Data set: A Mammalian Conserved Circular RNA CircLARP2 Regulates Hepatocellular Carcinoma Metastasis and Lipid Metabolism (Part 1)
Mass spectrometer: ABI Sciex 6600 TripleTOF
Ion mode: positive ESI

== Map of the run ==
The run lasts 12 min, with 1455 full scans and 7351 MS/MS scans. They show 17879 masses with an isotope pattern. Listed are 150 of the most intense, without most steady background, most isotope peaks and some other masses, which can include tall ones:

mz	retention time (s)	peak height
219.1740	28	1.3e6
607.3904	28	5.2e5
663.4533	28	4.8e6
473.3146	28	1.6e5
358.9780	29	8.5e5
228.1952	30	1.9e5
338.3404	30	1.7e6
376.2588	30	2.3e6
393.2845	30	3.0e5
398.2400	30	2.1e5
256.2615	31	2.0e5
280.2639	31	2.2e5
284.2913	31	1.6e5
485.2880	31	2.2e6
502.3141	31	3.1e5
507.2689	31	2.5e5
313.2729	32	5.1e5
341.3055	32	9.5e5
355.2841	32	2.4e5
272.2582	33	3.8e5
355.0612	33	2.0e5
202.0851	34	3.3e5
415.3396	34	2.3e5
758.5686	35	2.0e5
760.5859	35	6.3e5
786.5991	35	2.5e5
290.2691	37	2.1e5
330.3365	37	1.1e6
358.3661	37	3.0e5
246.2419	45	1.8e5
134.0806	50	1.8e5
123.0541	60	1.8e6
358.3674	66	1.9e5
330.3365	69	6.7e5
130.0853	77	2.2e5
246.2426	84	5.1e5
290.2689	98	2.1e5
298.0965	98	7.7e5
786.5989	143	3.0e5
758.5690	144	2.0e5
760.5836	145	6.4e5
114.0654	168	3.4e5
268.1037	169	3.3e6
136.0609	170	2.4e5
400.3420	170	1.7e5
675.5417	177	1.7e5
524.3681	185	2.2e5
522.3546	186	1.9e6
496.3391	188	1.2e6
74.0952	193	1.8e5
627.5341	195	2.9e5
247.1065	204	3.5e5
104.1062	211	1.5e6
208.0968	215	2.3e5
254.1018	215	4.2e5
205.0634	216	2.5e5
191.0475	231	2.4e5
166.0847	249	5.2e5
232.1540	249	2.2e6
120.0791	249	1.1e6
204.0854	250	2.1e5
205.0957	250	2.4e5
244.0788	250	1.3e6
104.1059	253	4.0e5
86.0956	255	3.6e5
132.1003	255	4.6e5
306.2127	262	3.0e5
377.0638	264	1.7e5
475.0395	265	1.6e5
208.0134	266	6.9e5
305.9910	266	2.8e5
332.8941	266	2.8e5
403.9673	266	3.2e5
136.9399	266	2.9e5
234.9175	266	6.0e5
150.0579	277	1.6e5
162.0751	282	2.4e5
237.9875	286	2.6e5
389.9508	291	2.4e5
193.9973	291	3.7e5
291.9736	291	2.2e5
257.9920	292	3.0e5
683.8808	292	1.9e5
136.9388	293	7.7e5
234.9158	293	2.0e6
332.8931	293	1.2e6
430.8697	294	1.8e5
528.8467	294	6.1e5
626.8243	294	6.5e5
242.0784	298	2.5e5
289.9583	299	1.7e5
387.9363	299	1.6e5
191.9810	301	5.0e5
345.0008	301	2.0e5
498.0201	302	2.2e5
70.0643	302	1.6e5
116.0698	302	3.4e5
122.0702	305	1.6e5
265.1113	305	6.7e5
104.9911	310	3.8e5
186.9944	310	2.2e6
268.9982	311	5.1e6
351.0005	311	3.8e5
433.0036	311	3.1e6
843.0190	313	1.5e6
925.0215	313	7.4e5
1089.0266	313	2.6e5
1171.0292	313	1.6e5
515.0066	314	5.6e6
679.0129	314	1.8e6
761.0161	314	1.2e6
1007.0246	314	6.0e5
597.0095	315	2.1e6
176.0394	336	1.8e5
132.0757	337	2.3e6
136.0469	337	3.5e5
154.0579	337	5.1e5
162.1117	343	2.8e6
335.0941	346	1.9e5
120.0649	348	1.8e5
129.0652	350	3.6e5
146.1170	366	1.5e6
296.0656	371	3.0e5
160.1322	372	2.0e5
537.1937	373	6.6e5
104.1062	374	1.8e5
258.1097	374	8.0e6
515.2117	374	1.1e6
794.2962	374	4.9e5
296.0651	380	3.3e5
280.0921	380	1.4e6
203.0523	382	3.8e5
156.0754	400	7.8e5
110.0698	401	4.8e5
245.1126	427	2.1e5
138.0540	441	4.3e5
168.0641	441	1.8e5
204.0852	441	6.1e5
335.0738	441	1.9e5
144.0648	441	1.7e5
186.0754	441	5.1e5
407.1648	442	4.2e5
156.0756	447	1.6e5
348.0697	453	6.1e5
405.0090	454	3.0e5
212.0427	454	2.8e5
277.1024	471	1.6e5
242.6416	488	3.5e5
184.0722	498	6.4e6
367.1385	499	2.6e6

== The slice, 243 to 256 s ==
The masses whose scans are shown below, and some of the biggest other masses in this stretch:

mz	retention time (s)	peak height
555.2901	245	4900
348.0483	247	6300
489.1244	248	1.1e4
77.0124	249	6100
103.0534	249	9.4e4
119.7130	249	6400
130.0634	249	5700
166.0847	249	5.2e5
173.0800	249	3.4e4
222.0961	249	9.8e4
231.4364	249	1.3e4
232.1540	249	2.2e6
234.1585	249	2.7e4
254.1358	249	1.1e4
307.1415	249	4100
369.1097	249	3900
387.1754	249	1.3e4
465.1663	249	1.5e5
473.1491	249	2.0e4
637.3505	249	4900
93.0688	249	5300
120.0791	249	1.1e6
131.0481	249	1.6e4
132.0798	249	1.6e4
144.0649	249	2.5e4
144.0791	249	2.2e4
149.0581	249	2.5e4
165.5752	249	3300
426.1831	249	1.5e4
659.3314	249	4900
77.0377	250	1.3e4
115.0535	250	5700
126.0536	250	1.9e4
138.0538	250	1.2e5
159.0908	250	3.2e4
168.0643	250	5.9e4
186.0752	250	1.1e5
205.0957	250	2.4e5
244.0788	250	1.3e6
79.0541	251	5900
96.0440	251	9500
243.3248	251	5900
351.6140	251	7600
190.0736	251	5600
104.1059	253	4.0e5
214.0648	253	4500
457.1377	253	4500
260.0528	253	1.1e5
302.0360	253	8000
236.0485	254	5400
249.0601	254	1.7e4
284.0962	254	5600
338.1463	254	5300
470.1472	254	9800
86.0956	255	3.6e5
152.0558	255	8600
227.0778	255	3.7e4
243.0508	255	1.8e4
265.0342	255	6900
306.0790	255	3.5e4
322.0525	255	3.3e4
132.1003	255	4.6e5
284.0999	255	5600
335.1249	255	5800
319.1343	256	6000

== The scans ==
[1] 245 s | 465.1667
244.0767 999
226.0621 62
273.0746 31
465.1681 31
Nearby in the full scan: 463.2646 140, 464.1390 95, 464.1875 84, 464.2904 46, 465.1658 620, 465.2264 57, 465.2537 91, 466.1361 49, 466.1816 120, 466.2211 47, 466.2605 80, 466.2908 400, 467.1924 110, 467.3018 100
[2M+Na]+ of C8H15NO6; a weak lead is N-acetylglucosamine, CC(=O)NC1C(O)OC(CO)C(O)C1O or something close to it. Class: Organooxygen compounds. Another ion of the same compound would help confirm this.
Assigned peaks: 244.0767: C8H15NNaO6+; 465.1681: C16H30N2NaO12+ precursor

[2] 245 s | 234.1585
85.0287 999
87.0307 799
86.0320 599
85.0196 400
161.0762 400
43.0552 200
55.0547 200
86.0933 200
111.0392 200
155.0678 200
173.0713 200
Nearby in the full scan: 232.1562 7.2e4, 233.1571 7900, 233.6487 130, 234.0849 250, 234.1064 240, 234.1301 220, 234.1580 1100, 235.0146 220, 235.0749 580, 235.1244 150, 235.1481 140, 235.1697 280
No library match. No formula scored well. By mass alone: 55.0547 C4H7+, 43.0552 C3H7+. The spectrum may be mixed.

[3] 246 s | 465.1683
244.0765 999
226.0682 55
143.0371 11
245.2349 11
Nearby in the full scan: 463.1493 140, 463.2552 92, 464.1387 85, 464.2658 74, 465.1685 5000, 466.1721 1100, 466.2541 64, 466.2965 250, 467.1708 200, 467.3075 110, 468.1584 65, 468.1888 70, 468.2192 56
[2M+Na]+ of C8H15NO6; a weak lead is N-acetylglucosamine, CC(=O)NC1C(O)OC(CO)C(O)C1O or something close to it. Class: Organooxygen compounds. Another ion of the same compound would help confirm this.
Assigned peaks: 226.0682: C8H13NNaO5+; 244.0765: C8H15NNaO6+

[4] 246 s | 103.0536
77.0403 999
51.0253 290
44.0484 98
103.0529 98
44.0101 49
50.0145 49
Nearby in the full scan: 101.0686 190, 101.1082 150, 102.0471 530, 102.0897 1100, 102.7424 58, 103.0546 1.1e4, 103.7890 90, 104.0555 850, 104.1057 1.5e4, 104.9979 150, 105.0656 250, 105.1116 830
The ion is C8H7+. Another ion of the same compound would help confirm this. Much of the strong signal is not assigned to this ion.

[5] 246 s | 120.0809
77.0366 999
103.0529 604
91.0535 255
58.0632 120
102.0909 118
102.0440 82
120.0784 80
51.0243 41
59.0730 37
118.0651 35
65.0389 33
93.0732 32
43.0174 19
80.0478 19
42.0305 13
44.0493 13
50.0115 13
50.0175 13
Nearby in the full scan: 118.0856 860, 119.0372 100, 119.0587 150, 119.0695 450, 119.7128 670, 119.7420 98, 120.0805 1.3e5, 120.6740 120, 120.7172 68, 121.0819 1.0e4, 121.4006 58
The ion is C8H10N+. This scan alone may not settle the call. Much of the strong signal is not assigned to this ion.

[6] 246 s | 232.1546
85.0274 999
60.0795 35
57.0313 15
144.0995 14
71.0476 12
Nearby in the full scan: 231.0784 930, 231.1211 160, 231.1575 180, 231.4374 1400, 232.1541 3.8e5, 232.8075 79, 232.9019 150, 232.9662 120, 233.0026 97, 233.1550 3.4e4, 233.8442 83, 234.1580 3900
The ion is C11H22NO4+. Class: Fatty Acyls.
Assigned peaks: 85.0274: C4H5O2+ (C7H17NO2 lost)

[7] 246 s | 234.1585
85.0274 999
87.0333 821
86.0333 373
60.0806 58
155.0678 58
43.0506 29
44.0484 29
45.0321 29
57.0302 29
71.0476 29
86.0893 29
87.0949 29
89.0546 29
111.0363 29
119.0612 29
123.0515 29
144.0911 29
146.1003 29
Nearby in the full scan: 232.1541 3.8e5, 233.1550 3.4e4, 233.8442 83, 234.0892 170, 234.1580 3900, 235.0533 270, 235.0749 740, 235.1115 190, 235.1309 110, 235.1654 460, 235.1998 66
Tentative composition C11H22NO4+. What was isolated is the M+2 isotope of that ion.

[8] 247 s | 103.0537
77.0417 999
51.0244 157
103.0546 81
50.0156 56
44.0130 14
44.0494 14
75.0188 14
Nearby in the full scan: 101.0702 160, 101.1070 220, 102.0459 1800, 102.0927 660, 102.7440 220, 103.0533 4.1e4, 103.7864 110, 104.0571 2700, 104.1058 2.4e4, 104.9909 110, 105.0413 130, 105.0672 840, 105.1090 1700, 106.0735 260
Elutes with scan 5, which has this ion among its fragments, so it may be a piece formed before the scan. Going by this scan only: The ion is C8H7+. Another ion of the same compound would help confirm this. Much of the strong signal is not assigned to this ion.

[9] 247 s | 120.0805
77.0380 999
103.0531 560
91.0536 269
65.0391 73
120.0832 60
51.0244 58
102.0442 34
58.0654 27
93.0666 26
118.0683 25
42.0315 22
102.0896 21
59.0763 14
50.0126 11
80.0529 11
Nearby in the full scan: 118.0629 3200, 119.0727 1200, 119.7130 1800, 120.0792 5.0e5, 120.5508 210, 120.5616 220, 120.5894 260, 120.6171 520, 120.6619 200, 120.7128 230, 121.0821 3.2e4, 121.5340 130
The ion is C8H10N+.
Assigned peaks: 65.0391: C5H5+ (C3H5N lost); 77.0380: C6H5+ (C2H5N lost); 91.0536: C7H7+ (CH3N lost); 103.0531: C8H7+ (NH3 lost)

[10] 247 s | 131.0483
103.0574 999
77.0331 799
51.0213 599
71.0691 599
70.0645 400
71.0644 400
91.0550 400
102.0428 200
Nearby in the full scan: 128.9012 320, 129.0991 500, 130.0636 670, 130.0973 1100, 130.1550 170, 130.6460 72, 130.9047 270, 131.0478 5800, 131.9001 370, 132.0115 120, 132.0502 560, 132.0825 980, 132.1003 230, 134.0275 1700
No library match. No formula scored well. By mass alone: 91.0550 C7H7+, 70.0645 C4H8N+.

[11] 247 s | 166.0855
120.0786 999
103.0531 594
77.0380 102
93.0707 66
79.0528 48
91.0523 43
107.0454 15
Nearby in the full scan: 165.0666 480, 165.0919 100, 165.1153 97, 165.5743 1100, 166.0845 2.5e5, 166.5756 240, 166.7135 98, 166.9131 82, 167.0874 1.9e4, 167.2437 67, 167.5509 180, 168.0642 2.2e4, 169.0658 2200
[M+H]+, C9H11NO2, NC(Cc1ccccc1)C(=O)O, Phenylalanine [level 2].
Assigned peaks: 77.0380: C6H5+ phenyl; 79.0528: C6H7+ (C3H5NO2 lost); 93.0707: C7H9+ (C2H3NO2 lost); 103.0531: C8H7+ (CH5NO2 lost)

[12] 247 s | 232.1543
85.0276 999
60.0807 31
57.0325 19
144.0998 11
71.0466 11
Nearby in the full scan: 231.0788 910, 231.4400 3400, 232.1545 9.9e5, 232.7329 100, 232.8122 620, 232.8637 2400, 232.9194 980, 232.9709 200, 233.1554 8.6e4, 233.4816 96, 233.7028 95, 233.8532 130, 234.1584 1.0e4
The ion is C11H22NO4+.
Assigned peaks: 85.0276: C4H5O2+ (C7H17NO2 lost)

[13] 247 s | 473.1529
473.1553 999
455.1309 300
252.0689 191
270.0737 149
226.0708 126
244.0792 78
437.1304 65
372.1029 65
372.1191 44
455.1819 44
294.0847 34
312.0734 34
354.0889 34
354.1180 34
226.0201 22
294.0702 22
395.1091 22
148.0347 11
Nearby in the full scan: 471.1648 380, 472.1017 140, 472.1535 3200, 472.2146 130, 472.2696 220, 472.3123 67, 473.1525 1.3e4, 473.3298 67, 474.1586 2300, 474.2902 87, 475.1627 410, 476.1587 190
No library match. No formula scored well. Mass differences fit 2 H2O to 437.1304, C8H13NO5 to 270.0737.

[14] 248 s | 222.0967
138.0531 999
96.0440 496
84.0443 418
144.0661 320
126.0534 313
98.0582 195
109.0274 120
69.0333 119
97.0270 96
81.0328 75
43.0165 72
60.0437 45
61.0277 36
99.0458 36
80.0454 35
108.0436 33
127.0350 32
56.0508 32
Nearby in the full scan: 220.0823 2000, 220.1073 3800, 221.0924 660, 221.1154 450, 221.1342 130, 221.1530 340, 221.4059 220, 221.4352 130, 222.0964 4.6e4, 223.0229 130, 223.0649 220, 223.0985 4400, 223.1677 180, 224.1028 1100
Appears at about the same time as scan 1, and together they fit one molecule, C8H15NO6, as [2M+Na]+ there and [M+H]+ here. That would make the ion C8H16NO6+.
Chance of each structure for C8H15NO6 [M+H]+: N-acetylglucosamine, CC(=O)NC1C(O)OC(CO)C(O)C1O: 0.38; N-Acetyl-D-Mannosamine, CC(=O)NC(C=O)C(O)C(O)C(O)CO: 0.11; CC(=O)NC(C(=O)C(O)CO)C(O)CO: 0.04; other: 0.47
Assigned peaks: 43.0165: C2H3O+ (C6H13NO5 lost); 60.0437: C2H6NO+ (C6H10O5 lost); 69.0333: C4H5O+ (C4H11NO5 lost); 81.0328: C5H5O+; 84.0443: C4H6NO+ (C4H10O5 lost); 96.0440: C5H6NO+; 97.0270: C5H5O2+; 109.0274: C6H5O2+; 126.0534: C6H8NO2+; 144.0661: C6H10NO3+ (C2H6O3 lost)

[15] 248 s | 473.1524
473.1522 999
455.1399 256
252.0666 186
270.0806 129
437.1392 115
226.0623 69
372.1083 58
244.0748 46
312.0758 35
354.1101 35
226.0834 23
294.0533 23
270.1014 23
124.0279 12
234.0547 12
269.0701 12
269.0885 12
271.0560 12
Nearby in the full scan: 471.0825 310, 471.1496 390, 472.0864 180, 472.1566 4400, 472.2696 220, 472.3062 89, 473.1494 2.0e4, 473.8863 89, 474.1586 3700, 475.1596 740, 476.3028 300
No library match. Formula candidates: C23H25N2O9+, score 0.22. Mass differences fit H2O to 455.1399.

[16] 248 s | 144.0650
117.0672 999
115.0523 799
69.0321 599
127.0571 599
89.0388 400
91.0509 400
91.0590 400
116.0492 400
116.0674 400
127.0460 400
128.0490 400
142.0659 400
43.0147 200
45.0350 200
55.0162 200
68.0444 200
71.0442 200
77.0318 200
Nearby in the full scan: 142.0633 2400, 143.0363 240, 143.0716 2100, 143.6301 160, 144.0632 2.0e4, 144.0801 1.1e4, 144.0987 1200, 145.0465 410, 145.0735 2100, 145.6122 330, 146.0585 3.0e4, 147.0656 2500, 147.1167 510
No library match. No formula scored well. Mass differences fit C2H5NO2 to 69.0321.

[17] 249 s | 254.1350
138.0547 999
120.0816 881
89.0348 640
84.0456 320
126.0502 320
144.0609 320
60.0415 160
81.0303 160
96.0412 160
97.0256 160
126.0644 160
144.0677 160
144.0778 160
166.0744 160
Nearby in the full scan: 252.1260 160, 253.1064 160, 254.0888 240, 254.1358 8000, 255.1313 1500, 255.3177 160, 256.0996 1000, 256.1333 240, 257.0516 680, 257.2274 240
Tentatively the lipid CAR 4:0 (C11H21NO4, [M+Na]+). Another ion of the same compound would help confirm this.
Assigned peaks: 81.0303: C3H6NaO+ (C8H15NO3 lost); 84.0456: C4H6NO+ (C7H15NaO3 lost); 96.0412: C3H7NNaO+ (C8H14O3 lost); 97.0256: C3H6NaO2+ (C8H15NO2 lost); 120.0816: C8H10N+; 138.0547: C7H8NO2+

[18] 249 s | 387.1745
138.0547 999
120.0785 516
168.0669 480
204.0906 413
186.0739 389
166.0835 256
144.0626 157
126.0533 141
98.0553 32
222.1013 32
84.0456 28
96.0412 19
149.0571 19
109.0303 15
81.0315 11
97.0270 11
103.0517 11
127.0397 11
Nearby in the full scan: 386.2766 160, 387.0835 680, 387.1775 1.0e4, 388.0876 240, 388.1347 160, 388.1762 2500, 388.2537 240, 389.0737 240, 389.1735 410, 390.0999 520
Tentative composition C17H27N2O8+.
Chance of each structure for C17H23NO8 [M+NH4]+: CC(=O)NC1C(OC(Cc2ccccc2)C(=O)O)OC(CO)C(O)C1O (in silico): 0.11; COc1cc(C(C)=O)ccc1OC1OC(CO)C(O)C(O)C1NC(C)=O: 0.08; other: 0.81
Assigned peaks: 126.0533: C6H8NO2+; 138.0547: C7H8NO2+

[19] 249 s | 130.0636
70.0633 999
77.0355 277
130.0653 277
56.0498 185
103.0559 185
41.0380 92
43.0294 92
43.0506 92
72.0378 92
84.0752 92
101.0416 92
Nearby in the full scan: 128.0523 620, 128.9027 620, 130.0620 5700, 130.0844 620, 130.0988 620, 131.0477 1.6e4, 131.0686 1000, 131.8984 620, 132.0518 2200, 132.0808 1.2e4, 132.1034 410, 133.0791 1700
The ion is C9H8N+. Possibly formed in the source. Much of the strong signal is not assigned to this ion.

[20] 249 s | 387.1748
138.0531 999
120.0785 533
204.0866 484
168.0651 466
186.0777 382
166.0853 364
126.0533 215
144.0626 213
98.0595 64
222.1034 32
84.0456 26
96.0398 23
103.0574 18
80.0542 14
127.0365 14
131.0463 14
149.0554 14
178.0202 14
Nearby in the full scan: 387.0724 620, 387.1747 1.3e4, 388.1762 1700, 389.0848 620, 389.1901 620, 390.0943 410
Tentative composition C17H27N2O8+.
Chance of each structure for C17H23NO8 [M+NH4]+: CC(=O)NC1C(OC(Cc2ccccc2)C(=O)O)OC(CO)C(O)C1O (in silico): 0.11; COc1cc(C(C)=O)ccc1OC1OC(CO)C(O)C(O)C1NC(C)=O: 0.08; other: 0.81
Assigned peaks: 98.0595: C5H8NO+; 126.0533: C6H8NO2+; 166.0853: C9H12NO2+; 168.0651: C8H10NO3+; 204.0866: C8H14NO5+ (C9H13NO3 lost)

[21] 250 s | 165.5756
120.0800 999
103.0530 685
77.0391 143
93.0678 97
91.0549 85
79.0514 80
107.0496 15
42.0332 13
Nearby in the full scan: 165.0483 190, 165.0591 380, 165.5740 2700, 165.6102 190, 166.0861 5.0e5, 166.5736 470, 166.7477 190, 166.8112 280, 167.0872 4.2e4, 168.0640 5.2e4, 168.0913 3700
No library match. No formula scored well. The spectrum may be mixed.

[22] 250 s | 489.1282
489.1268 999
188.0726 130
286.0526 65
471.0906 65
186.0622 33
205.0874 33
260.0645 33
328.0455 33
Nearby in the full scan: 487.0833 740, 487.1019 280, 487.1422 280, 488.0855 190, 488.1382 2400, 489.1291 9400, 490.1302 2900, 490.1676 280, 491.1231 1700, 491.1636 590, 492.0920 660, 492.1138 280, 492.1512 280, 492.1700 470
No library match. Formula candidates: C18H25N4O10S+, score 0.09.

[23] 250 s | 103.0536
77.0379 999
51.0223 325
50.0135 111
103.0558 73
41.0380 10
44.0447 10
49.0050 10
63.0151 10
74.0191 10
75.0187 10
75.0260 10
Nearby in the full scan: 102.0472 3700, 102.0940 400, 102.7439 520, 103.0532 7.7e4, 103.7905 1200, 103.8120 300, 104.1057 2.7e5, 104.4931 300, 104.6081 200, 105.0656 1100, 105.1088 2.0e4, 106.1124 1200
Comes out with scan 11, which has this ion among its fragments, so it may be a piece formed before the scan. From this scan alone: The ion is C8H7+.
Assigned peaks: 51.0223: C4H3+ (C4H4 lost); 77.0379: C6H5+ (C2H2 lost)

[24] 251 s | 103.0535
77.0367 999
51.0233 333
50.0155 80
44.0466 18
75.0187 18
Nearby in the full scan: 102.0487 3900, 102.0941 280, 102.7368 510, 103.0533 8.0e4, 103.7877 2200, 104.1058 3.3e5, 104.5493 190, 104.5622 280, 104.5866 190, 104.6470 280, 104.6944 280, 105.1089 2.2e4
Elutes with scan 11, whose fragments include this mass, so it may be a piece formed before the scan. Going by this scan only: The ion is C8H7+. Another ion of the same compound would help confirm this. Much of the strong signal is not assigned to this ion.

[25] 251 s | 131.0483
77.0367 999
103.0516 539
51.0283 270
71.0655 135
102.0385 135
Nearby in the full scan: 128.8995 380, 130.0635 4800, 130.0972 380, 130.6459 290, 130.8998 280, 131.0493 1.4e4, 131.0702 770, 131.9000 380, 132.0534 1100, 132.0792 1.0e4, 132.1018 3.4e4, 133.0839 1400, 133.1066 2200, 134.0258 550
The ion is C9H7O+. This scan alone may not settle the call. Much of the strong signal is not assigned to this ion.

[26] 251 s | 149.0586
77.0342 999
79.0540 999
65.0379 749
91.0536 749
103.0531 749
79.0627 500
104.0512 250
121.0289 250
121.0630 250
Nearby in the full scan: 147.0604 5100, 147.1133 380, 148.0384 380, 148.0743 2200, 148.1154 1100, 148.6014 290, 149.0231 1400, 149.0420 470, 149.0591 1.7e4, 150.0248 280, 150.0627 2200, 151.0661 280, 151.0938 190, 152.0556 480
C9H9O2+; most likely C9H8O2 as [M+H]+. No structure assigned.
Assigned peaks: 65.0379: C5H5+ (C4H4O2 lost); 79.0540: C6H7+ (C3H2O2 lost); 91.0536: C7H7+ (C2H2O2 lost); 103.0531: C8H7+ (CH2O2 lost); 121.0289: C7H5O2+ (C2H4 lost)

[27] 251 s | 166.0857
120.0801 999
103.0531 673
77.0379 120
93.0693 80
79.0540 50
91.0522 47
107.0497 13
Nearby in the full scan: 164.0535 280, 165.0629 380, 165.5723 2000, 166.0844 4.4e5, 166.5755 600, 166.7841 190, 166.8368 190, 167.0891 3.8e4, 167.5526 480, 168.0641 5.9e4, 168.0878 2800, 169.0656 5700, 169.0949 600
C9H11NO2, seen as [M+H]+. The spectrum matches Phenylalanine, NC(Cc1ccccc1)C(=O)O (MSI level 2).
Assigned peaks: 77.0379: C6H5+ phenyl; 79.0540: C6H7+ (C3H5NO2 lost); 93.0693: C7H9+ (C2H3NO2 lost); 103.0531: C8H7+ (CH5NO2 lost); 107.0497: C7H7O+ (C2H5NO lost); 120.0801: C8H10N+ phenylalanine immonium

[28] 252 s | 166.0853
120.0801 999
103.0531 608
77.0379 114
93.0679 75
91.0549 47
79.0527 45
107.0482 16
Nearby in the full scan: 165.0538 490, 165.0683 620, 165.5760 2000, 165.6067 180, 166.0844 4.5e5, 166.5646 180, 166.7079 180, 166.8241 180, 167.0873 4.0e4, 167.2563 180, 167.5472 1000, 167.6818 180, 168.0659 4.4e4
Neutral formula C9H11NO2 ([M+H]+); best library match Phenylalanine, SMILES NC(Cc1ccccc1)C(=O)O. Belongs to Organic acids and derivatives / Carboxylic acids and derivatives.
Assigned peaks: 77.0379: C6H5+ phenyl; 79.0527: C6H7+ (C3H5NO2 lost); 91.0549: C7H7+ benzyl/tropylium; 103.0531: C8H7+ (CH5NO2 lost); 107.0482: C7H7O+ (C2H5NO lost); 120.0801: C8H10N+ phenylalanine immonium

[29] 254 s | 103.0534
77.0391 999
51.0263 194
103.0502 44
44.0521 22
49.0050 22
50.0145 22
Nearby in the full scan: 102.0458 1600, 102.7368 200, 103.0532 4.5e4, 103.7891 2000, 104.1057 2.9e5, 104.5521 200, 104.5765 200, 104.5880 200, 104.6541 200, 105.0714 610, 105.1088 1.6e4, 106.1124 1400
Appears at about the same time as scan 11, which has this ion among its fragments, so it may be a piece formed before the scan. Without that clue: Tentative composition C8H7+. Another ion of the same compound would help confirm this.
Assigned peaks: 77.0391: C6H5+ (C2H2 lost)

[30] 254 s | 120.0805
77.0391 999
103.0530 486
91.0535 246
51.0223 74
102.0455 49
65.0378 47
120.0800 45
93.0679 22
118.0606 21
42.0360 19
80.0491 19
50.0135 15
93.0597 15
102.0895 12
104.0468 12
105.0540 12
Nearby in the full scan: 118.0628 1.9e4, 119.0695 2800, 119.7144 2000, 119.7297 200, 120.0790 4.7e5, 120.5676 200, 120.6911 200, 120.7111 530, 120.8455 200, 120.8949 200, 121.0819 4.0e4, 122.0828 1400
The ion is C8H10N+. Possibly formed in the source.
Assigned peaks: 51.0223: C4H3+ (C4H7N lost); 65.0378: C5H5+ (C3H5N lost); 77.0391: C6H5+ (C2H5N lost); 91.0535: C7H7+ (CH3N lost); 103.0530: C8H7+ (NH3 lost); 120.0800: C8H10N+ precursor

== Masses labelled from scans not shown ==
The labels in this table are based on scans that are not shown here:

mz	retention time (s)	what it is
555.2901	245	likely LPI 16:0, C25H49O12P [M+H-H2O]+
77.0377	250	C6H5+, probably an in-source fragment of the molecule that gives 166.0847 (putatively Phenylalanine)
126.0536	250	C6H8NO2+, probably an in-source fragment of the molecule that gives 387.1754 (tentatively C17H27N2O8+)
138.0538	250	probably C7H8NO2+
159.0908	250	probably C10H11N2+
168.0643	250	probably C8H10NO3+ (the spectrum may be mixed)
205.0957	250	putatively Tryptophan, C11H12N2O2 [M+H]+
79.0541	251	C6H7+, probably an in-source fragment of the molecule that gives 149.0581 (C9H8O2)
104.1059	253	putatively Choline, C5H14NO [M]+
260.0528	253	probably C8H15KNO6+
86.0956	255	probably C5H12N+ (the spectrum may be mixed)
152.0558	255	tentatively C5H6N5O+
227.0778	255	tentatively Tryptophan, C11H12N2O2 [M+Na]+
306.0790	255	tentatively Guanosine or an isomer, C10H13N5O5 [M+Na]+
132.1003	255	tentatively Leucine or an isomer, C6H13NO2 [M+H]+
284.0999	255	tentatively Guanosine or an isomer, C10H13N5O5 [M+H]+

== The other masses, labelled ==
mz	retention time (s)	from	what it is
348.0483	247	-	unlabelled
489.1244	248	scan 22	unlabelled
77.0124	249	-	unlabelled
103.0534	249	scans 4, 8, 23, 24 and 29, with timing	C8H7+, probably an in-source fragment of the molecule that gives 166.0847 (putatively Phenylalanine)
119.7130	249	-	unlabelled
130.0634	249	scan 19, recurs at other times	probably C9H8N+ (the spectrum may be mixed) (perhaps background, or a peak's tail)
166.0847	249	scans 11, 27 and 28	putatively Phenylalanine, C9H11NO2 [M+H]+
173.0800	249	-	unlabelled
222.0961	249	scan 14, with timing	probably [M+H]+ of the molecule that gives 465.1663 (tentatively N-acetylglucosamine or an isomer)
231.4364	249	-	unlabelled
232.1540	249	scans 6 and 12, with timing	probably [M+H]+ of the molecule that gives 254.1358 (tentatively CAR 4:0)
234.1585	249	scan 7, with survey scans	probably an isotope peak of 232.1540
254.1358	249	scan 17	tentatively CAR 4:0, C11H21NO4 [M+Na]+
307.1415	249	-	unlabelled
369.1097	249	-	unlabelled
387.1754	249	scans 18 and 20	tentatively C17H27N2O8+
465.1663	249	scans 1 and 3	tentatively N-acetylglucosamine or an isomer, C8H15NO6 [2M+Na]+
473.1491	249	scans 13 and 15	unlabelled
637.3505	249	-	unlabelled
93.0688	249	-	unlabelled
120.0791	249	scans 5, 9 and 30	probably C8H10N+ (the spectrum may be mixed)
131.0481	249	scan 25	probably C9H7O+ (the spectrum may be mixed)
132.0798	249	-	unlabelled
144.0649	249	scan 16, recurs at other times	unlabelled (perhaps background, or a peak's tail)
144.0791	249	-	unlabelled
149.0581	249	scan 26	probably C9H8O2 [M+H]+
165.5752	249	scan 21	unlabelled
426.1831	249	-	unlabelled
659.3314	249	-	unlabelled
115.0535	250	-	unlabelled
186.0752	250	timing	probably [M+H-2H2O]+ of the molecule that gives 465.1663 (tentatively N-acetylglucosamine or an isomer)
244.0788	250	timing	probably [M+Na]+ of the molecule that gives 465.1663 (tentatively N-acetylglucosamine or an isomer)
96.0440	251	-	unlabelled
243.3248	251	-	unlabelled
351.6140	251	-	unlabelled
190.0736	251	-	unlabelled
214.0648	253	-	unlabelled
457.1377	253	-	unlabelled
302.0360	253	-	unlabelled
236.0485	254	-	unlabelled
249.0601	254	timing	probably [M+2Na-H]+ of the molecule that gives 227.0778 (tentatively Tryptophan)
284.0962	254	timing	probably [M+H]+ of the molecule that gives 306.0790 (tentatively Guanosine or an isomer)
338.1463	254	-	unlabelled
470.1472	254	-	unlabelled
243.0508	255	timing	probably [M+K]+ of the molecule that gives 227.0778 (tentatively Tryptophan)
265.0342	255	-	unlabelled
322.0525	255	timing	probably [M+K]+ of the molecule that gives 306.0790 (tentatively Guanosine or an isomer)
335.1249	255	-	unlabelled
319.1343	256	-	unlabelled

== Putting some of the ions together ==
- At 249 s, 3 masses probably come from one molecule, putatively Phenylalanine (C9H11NO2): 166.0847 [M+H]+, 77.0377 fragment and 103.0534 fragment.
- At 249 s, 2 masses probably come from one molecule, tentatively CAR 4:0 (C11H21NO4): 254.1358 [M+Na]+ and 232.1540 [M+H]+.
- At 249 s, 4 masses probably come from one molecule, tentatively N-acetylglucosamine or an isomer (C8H15NO6): 465.1663 [2M+Na]+, 222.0961 [M+H]+, 244.0788 [M+Na]+ and 186.0752 [M+H-2H2O]+.
- At 249 s, 2 masses probably come from one molecule, C9H8O2: 149.0581 [M+H]+ and 79.0541 fragment.
- At 255 s, 3 masses probably come from one molecule, tentatively Tryptophan (C11H12N2O2): 227.0778 [M+Na]+, 243.0508 [M+K]+ and 249.0601 [M+2Na-H]+.
- At 255 s, 3 masses probably come from one molecule, tentatively Guanosine or an isomer (C10H13N5O5): 306.0790 [M+Na]+, 284.0962 [M+H]+ and 322.0525 [M+K]+.